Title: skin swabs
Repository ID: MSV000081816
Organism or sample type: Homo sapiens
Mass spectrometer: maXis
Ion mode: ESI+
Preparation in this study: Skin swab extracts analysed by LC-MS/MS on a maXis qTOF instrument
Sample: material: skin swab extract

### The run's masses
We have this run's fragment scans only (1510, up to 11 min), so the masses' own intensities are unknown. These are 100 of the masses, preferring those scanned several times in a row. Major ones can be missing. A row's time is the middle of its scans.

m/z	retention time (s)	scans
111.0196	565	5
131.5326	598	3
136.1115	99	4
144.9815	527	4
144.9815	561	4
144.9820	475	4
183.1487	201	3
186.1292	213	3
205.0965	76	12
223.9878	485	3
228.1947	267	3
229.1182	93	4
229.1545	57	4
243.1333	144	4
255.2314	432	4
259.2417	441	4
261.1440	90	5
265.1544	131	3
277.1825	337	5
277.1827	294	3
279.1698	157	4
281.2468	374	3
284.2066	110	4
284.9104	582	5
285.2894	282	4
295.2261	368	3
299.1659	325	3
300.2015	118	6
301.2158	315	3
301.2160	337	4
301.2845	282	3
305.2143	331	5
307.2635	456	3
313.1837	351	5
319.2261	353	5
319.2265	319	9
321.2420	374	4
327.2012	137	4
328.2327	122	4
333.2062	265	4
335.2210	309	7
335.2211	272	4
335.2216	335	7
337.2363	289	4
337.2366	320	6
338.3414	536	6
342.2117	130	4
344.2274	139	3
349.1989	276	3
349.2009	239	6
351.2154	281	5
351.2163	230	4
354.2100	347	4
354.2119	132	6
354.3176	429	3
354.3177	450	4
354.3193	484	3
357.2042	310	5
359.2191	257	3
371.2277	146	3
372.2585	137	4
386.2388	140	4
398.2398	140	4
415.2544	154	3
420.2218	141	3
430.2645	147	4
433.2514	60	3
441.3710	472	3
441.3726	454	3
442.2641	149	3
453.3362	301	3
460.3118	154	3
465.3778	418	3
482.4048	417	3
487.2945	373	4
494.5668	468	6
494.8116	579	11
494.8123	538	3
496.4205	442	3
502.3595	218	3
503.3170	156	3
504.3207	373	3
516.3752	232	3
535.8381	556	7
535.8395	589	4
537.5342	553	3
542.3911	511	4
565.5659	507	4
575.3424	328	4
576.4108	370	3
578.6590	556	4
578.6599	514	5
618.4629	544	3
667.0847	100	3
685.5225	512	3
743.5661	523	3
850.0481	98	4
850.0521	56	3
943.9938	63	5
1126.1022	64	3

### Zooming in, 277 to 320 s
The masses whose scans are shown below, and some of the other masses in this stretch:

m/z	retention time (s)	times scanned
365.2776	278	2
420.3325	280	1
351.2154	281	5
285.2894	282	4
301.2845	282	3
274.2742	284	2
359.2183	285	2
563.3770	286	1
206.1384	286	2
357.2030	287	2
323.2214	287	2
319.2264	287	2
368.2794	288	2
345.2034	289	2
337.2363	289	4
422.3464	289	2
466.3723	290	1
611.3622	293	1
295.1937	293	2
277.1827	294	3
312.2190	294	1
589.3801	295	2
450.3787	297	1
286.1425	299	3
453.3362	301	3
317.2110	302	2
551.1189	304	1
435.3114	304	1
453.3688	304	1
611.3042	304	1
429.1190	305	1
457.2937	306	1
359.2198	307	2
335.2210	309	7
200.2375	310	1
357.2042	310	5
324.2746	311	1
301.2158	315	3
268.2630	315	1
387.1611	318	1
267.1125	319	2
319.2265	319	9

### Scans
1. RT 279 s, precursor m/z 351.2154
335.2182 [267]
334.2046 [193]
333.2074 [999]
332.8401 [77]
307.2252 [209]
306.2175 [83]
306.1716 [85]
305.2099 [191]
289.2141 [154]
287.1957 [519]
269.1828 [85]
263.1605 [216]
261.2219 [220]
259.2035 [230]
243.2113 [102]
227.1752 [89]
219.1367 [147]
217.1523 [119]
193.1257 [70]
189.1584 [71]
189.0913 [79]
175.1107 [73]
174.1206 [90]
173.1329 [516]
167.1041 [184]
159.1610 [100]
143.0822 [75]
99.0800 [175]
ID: Ion C20H31O5+, likely [M+H]+ of C20H30O5; structure open. Confidence 0.70.
Annotated peaks:
99.0800 = C6H11O+
173.1329 = C13H17+
175.1107 = C12H15O+
189.0913 = C12H13O2+
219.1367 = C14H19O2+
243.2113 = C18H27+
259.2035 = C18H27O+
261.2219 = C18H29O+
289.2141 = C19H29O2+
305.2099 = C19H29O3+
307.2252 = C19H31O3+
333.2074 = C20H29O4+

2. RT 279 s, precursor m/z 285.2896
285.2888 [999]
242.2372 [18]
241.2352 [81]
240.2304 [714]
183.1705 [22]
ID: Likely N-[3-(Dimethylamino)propyl]dodecanamide, CCCCCCCCCCCC(=O)NCCCN(C)C or a close isomer (C17H36N2O, [M+H]+). Confidence 0.90. Class: Fatty Acyls.
Annotated peaks:
240.2304 = C15H30NO+
285.2888 = precursor

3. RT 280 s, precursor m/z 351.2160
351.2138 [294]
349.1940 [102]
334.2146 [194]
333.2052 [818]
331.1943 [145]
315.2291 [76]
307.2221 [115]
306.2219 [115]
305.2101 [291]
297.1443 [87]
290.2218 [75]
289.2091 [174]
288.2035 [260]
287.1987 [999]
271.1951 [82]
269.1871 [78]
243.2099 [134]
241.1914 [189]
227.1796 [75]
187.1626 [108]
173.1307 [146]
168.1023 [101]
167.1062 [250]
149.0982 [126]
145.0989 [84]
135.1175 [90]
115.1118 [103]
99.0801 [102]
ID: Ion C20H31O5+, likely [M+H]+ of C20H30O5; structure open. Confidence 0.77.
Annotated peaks:
99.0801 = C6H11O+
115.1118 = C7H15O+
135.1175 = C10H15+
167.1062 = C10H15O2+
173.1307 = C13H17+
227.1796 = C17H23+
243.2099 = C18H27+
269.1871 = C19H25O+
287.1987 = C19H27O2+
305.2101 = C19H29O3+
333.2052 = C20H29O4+
351.2138 = precursor

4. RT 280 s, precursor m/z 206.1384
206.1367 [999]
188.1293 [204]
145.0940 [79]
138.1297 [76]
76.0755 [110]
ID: Tentatively Dexpanthenol, CC(C)(CO)C(O)C(=O)NCCCO (C9H19NO4, [M+H]+). Confidence 0.60.
Annotated peaks:
76.0755 = C3H10NO+
188.1293 = C9H18NO3+
206.1367 = precursor
Candidates for C9H19NO4 [M+H]+, with the chance of each:
Dexpanthenol, CC(C)(CO)C(O)C(=O)NCCCO (60%)
something else (40%)

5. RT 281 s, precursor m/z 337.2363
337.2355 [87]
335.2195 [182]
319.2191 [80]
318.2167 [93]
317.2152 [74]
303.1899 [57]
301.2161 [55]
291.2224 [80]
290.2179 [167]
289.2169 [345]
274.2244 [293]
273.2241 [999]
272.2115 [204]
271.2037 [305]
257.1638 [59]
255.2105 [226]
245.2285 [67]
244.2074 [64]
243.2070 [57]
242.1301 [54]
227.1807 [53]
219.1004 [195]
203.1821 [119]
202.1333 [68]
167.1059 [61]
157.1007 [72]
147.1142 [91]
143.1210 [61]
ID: Ion C20H33O4+, likely [M+H]+ of C20H32O4; structure open. Confidence 0.78.
Annotated peaks:
157.1007 = C12H13+
167.1059 = C10H15O2+
227.1807 = C17H23+
245.2285 = C18H29+
255.2105 = C19H27+
271.2037 = C19H27O+
273.2241 = C19H29O+
289.2169 = C19H29O2+
301.2161 = C20H29O2+
337.2355 = precursor

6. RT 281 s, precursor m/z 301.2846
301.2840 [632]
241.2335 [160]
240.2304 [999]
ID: Likely lauramidopropyl dimethylamine oxide, CCCCCCCCCCCC(=O)NCCC[N+](C)(C)[O-] or a close isomer (C17H36N2O2, [M+H]+). Confidence 0.76. Class: Fatty Acyls.
Annotated peaks:
240.2304 = C15H30NO+
301.2840 = precursor

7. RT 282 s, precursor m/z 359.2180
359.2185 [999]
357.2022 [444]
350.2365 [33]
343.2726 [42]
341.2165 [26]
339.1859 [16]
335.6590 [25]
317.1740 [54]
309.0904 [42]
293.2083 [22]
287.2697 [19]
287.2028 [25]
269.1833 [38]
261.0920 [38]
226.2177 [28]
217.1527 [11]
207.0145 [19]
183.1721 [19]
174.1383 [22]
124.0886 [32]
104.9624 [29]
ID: Comes out with scan 5, and the two masses fit one molecule, C20H32O4, as [M+H]+ there and [M+Na]+ here. That would make the ion C20H32NaO4+.

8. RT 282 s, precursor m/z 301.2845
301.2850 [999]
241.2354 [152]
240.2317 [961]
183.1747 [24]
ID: Likely lauramidopropyl dimethylamine oxide, CCCCCCCCCCCC(=O)NCCC[N+](C)(C)[O-] or a close isomer (C17H36N2O2, [M+H]+). Confidence 0.76. Class: Fatty Acyls.
Annotated peaks:
240.2317 = C15H30NO+
301.2850 = precursor

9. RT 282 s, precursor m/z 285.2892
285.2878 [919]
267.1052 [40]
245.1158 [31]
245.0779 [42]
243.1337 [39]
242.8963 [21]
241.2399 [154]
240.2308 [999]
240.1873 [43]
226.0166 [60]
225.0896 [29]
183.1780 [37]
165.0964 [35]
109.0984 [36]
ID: Ion C17H37N2O+, likely [M+H]+ of C17H36N2O; structure open. This scan alone may not settle the call. Confidence 0.87.
Annotated peaks:
240.2308 = C15H30NO+
285.2878 = precursor
Candidates for C17H36N2O [M+H]+, with the chance of each:
N-[3-(Dimethylamino)propyl]dodecanamide, CCCCCCCCCCCC(=O)NCCCN(C)C (11%)
N-[2-(dimethylamino)ethyl]tridecanamide, CCCCCCCCCCCCC(=O)NCCN(C)C (3%)
something else (86%)

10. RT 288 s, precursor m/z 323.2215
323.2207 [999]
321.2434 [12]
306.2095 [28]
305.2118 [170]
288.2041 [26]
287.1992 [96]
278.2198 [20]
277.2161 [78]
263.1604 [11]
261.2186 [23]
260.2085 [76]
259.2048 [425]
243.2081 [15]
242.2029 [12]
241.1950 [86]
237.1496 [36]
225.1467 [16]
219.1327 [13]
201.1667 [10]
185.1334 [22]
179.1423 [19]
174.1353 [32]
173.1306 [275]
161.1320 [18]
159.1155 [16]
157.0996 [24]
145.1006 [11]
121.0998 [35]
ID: Best ion formula, uncertain: C19H31O4+. Confidence 0.79.
Annotated peaks:
121.0998 = C9H13+
157.0996 = C12H13+
161.1320 = C12H17+
173.1306 = C13H17+
179.1423 = C12H19O+
237.1496 = C14H21O3+
241.1950 = C18H25+
259.2048 = C18H27O+
261.2186 = C18H29O+
277.2161 = C18H29O2+
287.1992 = C19H27O2+
305.2118 = C19H29O3+
323.2207 = precursor

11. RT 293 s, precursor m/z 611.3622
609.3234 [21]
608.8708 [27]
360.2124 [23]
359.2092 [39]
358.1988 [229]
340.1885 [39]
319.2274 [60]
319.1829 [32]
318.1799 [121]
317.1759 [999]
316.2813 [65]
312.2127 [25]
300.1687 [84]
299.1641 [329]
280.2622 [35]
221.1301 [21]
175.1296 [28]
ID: Best ion formula, uncertain: C28H60NaO8S2+. Confidence 0.67.

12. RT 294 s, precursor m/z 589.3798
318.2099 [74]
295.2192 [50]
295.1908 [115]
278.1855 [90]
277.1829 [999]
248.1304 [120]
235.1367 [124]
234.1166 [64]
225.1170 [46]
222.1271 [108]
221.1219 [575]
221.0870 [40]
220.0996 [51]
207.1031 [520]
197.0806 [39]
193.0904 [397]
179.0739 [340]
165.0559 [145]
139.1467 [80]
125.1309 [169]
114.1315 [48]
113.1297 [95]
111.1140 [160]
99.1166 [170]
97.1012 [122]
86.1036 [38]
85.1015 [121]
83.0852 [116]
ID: Composition C28H61O8S2+; not identified further. Confidence 0.96.
Annotated peaks:
83.0852 = C6H11+
85.1015 = C6H13+
97.1012 = C7H13+
99.1166 = C7H15+
125.1309 = C9H17+
139.1467 = C10H19+
179.0739 = C7H15O3S+
193.0904 = C8H17O3S+
221.1219 = C10H21O3S+
225.1170 = C9H21O4S+
235.1367 = C11H23O3S+
277.1829 = C14H29O3S+

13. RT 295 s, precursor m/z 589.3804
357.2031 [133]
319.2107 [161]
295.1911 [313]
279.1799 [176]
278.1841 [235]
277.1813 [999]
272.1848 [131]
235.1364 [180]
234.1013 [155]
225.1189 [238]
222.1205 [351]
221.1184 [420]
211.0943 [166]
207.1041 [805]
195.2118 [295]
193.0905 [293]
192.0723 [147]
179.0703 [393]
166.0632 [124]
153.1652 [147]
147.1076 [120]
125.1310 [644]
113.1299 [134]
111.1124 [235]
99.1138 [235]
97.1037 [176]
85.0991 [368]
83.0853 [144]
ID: Composition C28H61O8S2+; not identified further. Confidence 0.96.
Annotated peaks:
83.0853 = C6H11+
125.1310 = C9H17+
153.1652 = C11H21+
179.0703 = C10H11O3+
193.0905 = C8H17O3S+
195.2118 = C14H27+
207.1041 = C9H19O3S+
211.0943 = C11H15O4+
235.1364 = C11H23O3S+

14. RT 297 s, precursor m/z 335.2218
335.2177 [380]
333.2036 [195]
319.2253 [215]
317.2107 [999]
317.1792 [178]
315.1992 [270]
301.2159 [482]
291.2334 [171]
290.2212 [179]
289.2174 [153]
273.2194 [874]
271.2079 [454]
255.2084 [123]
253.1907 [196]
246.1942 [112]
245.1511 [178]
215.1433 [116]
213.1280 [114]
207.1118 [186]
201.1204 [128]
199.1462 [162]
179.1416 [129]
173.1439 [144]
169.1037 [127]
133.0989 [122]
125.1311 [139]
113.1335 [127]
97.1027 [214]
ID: Composition C20H31O4+; not identified further. Confidence 0.98.
Annotated peaks:
97.1027 = C7H13+
113.1335 = C8H17+
125.1311 = C9H17+
179.1416 = C12H19O+
199.1462 = C15H19+
215.1433 = C15H19O+
245.1511 = C16H21O2+
255.2084 = C19H27+
271.2079 = C19H27O+
273.2194 = C19H29O+
289.2174 = C19H29O2+
291.2334 = C19H31O2+
317.2107 = C20H29O3+
335.2177 = precursor

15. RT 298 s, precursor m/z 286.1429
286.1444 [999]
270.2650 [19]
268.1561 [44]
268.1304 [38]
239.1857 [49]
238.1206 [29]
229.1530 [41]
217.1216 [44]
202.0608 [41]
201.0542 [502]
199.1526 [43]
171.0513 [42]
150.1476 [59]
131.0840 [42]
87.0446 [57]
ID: Composition C17H20NO3+; not identified further. Confidence 0.94.
Annotated peaks:
87.0446 = C4H7O2+
131.0840 = C10H11+
201.0542 = C12H9O3+
217.1216 = C14H17O2+
238.1206 = C16H16NO+
268.1304 = C17H18NO2+
286.1444 = precursor

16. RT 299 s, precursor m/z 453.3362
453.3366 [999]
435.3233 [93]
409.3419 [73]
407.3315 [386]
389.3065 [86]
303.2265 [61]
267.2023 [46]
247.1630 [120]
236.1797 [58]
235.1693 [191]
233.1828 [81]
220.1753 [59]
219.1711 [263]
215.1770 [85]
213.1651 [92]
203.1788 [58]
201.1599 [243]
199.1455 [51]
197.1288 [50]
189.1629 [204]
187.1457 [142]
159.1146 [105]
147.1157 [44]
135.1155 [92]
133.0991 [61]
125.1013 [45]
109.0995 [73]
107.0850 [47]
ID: Composition C30H45O3+; not identified further. Confidence 0.96.
Annotated peaks:
107.0850 = C8H11+
109.0995 = C8H13+
135.1155 = C10H15+
147.1157 = C11H15+
187.1457 = C14H19+
189.1629 = C14H21+
199.1455 = C15H19+
203.1788 = C15H23+
213.1651 = C16H21+
215.1770 = C16H23+
235.1693 = C15H23O2+
389.3065 = C25H41O3+
407.3315 = C29H43O+
409.3419 = C29H45O+
435.3233 = C30H43O2+
453.3366 = precursor

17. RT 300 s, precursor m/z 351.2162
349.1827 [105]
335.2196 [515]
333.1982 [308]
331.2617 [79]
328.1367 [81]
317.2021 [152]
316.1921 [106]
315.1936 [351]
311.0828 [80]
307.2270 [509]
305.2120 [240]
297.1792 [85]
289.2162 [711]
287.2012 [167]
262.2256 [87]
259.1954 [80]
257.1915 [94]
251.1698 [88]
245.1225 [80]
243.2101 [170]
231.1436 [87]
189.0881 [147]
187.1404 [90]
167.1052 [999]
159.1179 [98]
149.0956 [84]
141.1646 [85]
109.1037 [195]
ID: Composition C20H31O5+; not identified further. Confidence 0.98.
Annotated peaks:
141.1646 = C10H21+
149.0956 = C10H13O+
159.1179 = C12H15+
167.1052 = C10H15O2+
243.2101 = C18H27+
257.1915 = C18H25O+
287.2012 = C19H27O2+
289.2162 = C19H29O2+
305.2120 = C19H29O3+
307.2270 = C19H31O3+
315.1936 = C20H27O3+

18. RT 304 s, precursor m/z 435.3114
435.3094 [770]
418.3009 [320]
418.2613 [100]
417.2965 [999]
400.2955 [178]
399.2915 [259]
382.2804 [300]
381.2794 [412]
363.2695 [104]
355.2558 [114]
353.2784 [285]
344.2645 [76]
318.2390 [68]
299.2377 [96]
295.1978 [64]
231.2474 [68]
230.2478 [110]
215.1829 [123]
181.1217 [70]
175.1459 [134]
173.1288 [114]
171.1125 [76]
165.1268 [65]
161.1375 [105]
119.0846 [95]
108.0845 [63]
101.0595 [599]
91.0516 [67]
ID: Composition C26H43O5+; not identified further. Confidence 0.94.
Annotated peaks:
101.0595 = C5H9O2+
119.0846 = C9H11+
165.1268 = C11H17O+
175.1459 = C13H19+
181.1217 = C11H17O2+
299.2377 = C21H31O+
363.2695 = C26H35O+
381.2794 = C26H37O2+
399.2915 = C26H39O3+
417.2965 = C26H41O4+
435.3094 = precursor

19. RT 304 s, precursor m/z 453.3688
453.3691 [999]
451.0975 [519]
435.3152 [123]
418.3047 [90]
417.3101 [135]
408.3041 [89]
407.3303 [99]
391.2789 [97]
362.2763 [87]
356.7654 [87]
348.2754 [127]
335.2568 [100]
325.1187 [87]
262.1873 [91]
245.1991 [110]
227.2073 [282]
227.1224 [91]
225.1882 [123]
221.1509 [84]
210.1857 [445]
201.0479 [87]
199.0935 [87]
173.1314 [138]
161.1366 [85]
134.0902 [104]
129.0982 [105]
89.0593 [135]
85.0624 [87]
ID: Neutral losses: C2H6O to 407.3303. Fragments with one fitting formula: 89.0593 C4H9O2+. Possible markers: 89.0593 (polyethylene glycol unit). Formula: undetermined. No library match.

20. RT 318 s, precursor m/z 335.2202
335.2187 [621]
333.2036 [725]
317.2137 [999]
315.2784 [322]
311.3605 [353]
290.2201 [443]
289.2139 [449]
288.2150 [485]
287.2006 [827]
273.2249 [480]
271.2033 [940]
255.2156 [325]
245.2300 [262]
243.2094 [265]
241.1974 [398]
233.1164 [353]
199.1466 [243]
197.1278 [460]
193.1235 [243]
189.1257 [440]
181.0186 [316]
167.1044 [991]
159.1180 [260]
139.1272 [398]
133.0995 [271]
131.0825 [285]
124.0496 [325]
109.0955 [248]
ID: Ion C20H31O4+, likely [M+H]+ of C20H30O4; structure open.

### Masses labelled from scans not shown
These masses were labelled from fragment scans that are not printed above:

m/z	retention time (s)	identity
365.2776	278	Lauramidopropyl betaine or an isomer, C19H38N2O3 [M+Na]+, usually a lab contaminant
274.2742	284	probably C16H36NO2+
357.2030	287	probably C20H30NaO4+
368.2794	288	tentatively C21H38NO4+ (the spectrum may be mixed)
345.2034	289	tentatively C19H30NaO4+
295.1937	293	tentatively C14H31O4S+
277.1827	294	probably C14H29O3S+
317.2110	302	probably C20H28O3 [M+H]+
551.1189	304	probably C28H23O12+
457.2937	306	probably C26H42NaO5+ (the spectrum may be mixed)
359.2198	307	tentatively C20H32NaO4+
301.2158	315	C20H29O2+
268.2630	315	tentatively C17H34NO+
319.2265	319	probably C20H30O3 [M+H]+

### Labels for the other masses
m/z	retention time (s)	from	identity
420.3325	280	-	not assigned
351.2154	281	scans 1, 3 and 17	probably C20H30O5 [M+H]+
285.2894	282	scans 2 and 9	likely N-[3-(Dimethylamino)propyl]dodecanamide or an isomer, C17H36N2O [M+H]+, usually a lab contaminant
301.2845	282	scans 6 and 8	likely lauramidopropyl dimethylamine oxide or an isomer, C17H36N2O2 [M+H]+, usually a lab contaminant
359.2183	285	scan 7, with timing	probably [M+Na]+ of the molecule that gives 337.2363 (C20H32O4)
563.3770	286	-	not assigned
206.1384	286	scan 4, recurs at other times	tentatively Dexpanthenol, C9H19NO4 [M+H]+ (perhaps background, or a peak's tail)
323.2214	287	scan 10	tentatively C19H31O4+
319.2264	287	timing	probably [M+H-H2O]+ of the molecule that gives 337.2363 (C20H32O4)
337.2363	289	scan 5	probably C20H32O4 [M+H]+
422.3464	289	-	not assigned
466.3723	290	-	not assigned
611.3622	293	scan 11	tentatively C28H60NaO8S2+
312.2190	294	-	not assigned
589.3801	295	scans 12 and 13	C28H61O8S2+
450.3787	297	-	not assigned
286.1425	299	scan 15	C17H20NO3+
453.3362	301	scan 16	C30H45O3+
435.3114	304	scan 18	C26H43O5+
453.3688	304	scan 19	not assigned
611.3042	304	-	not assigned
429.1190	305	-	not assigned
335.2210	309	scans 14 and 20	probably C20H30O4 [M+H]+
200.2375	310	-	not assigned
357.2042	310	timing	probably [M+Na]+ of the molecule that gives 335.2210 (C20H30O4)
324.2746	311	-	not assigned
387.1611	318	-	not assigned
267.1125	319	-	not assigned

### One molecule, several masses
- At 289 s, 3 masses probably come from one molecule, C20H32O4: 337.2363 [M+H]+, 359.2183 [M+Na]+ and 319.2264 [M+H-H2O]+.
- At 309 s, 2 masses probably come from one molecule, C20H30O4: 335.2210 [M+H]+ and 357.2042 [M+Na]+.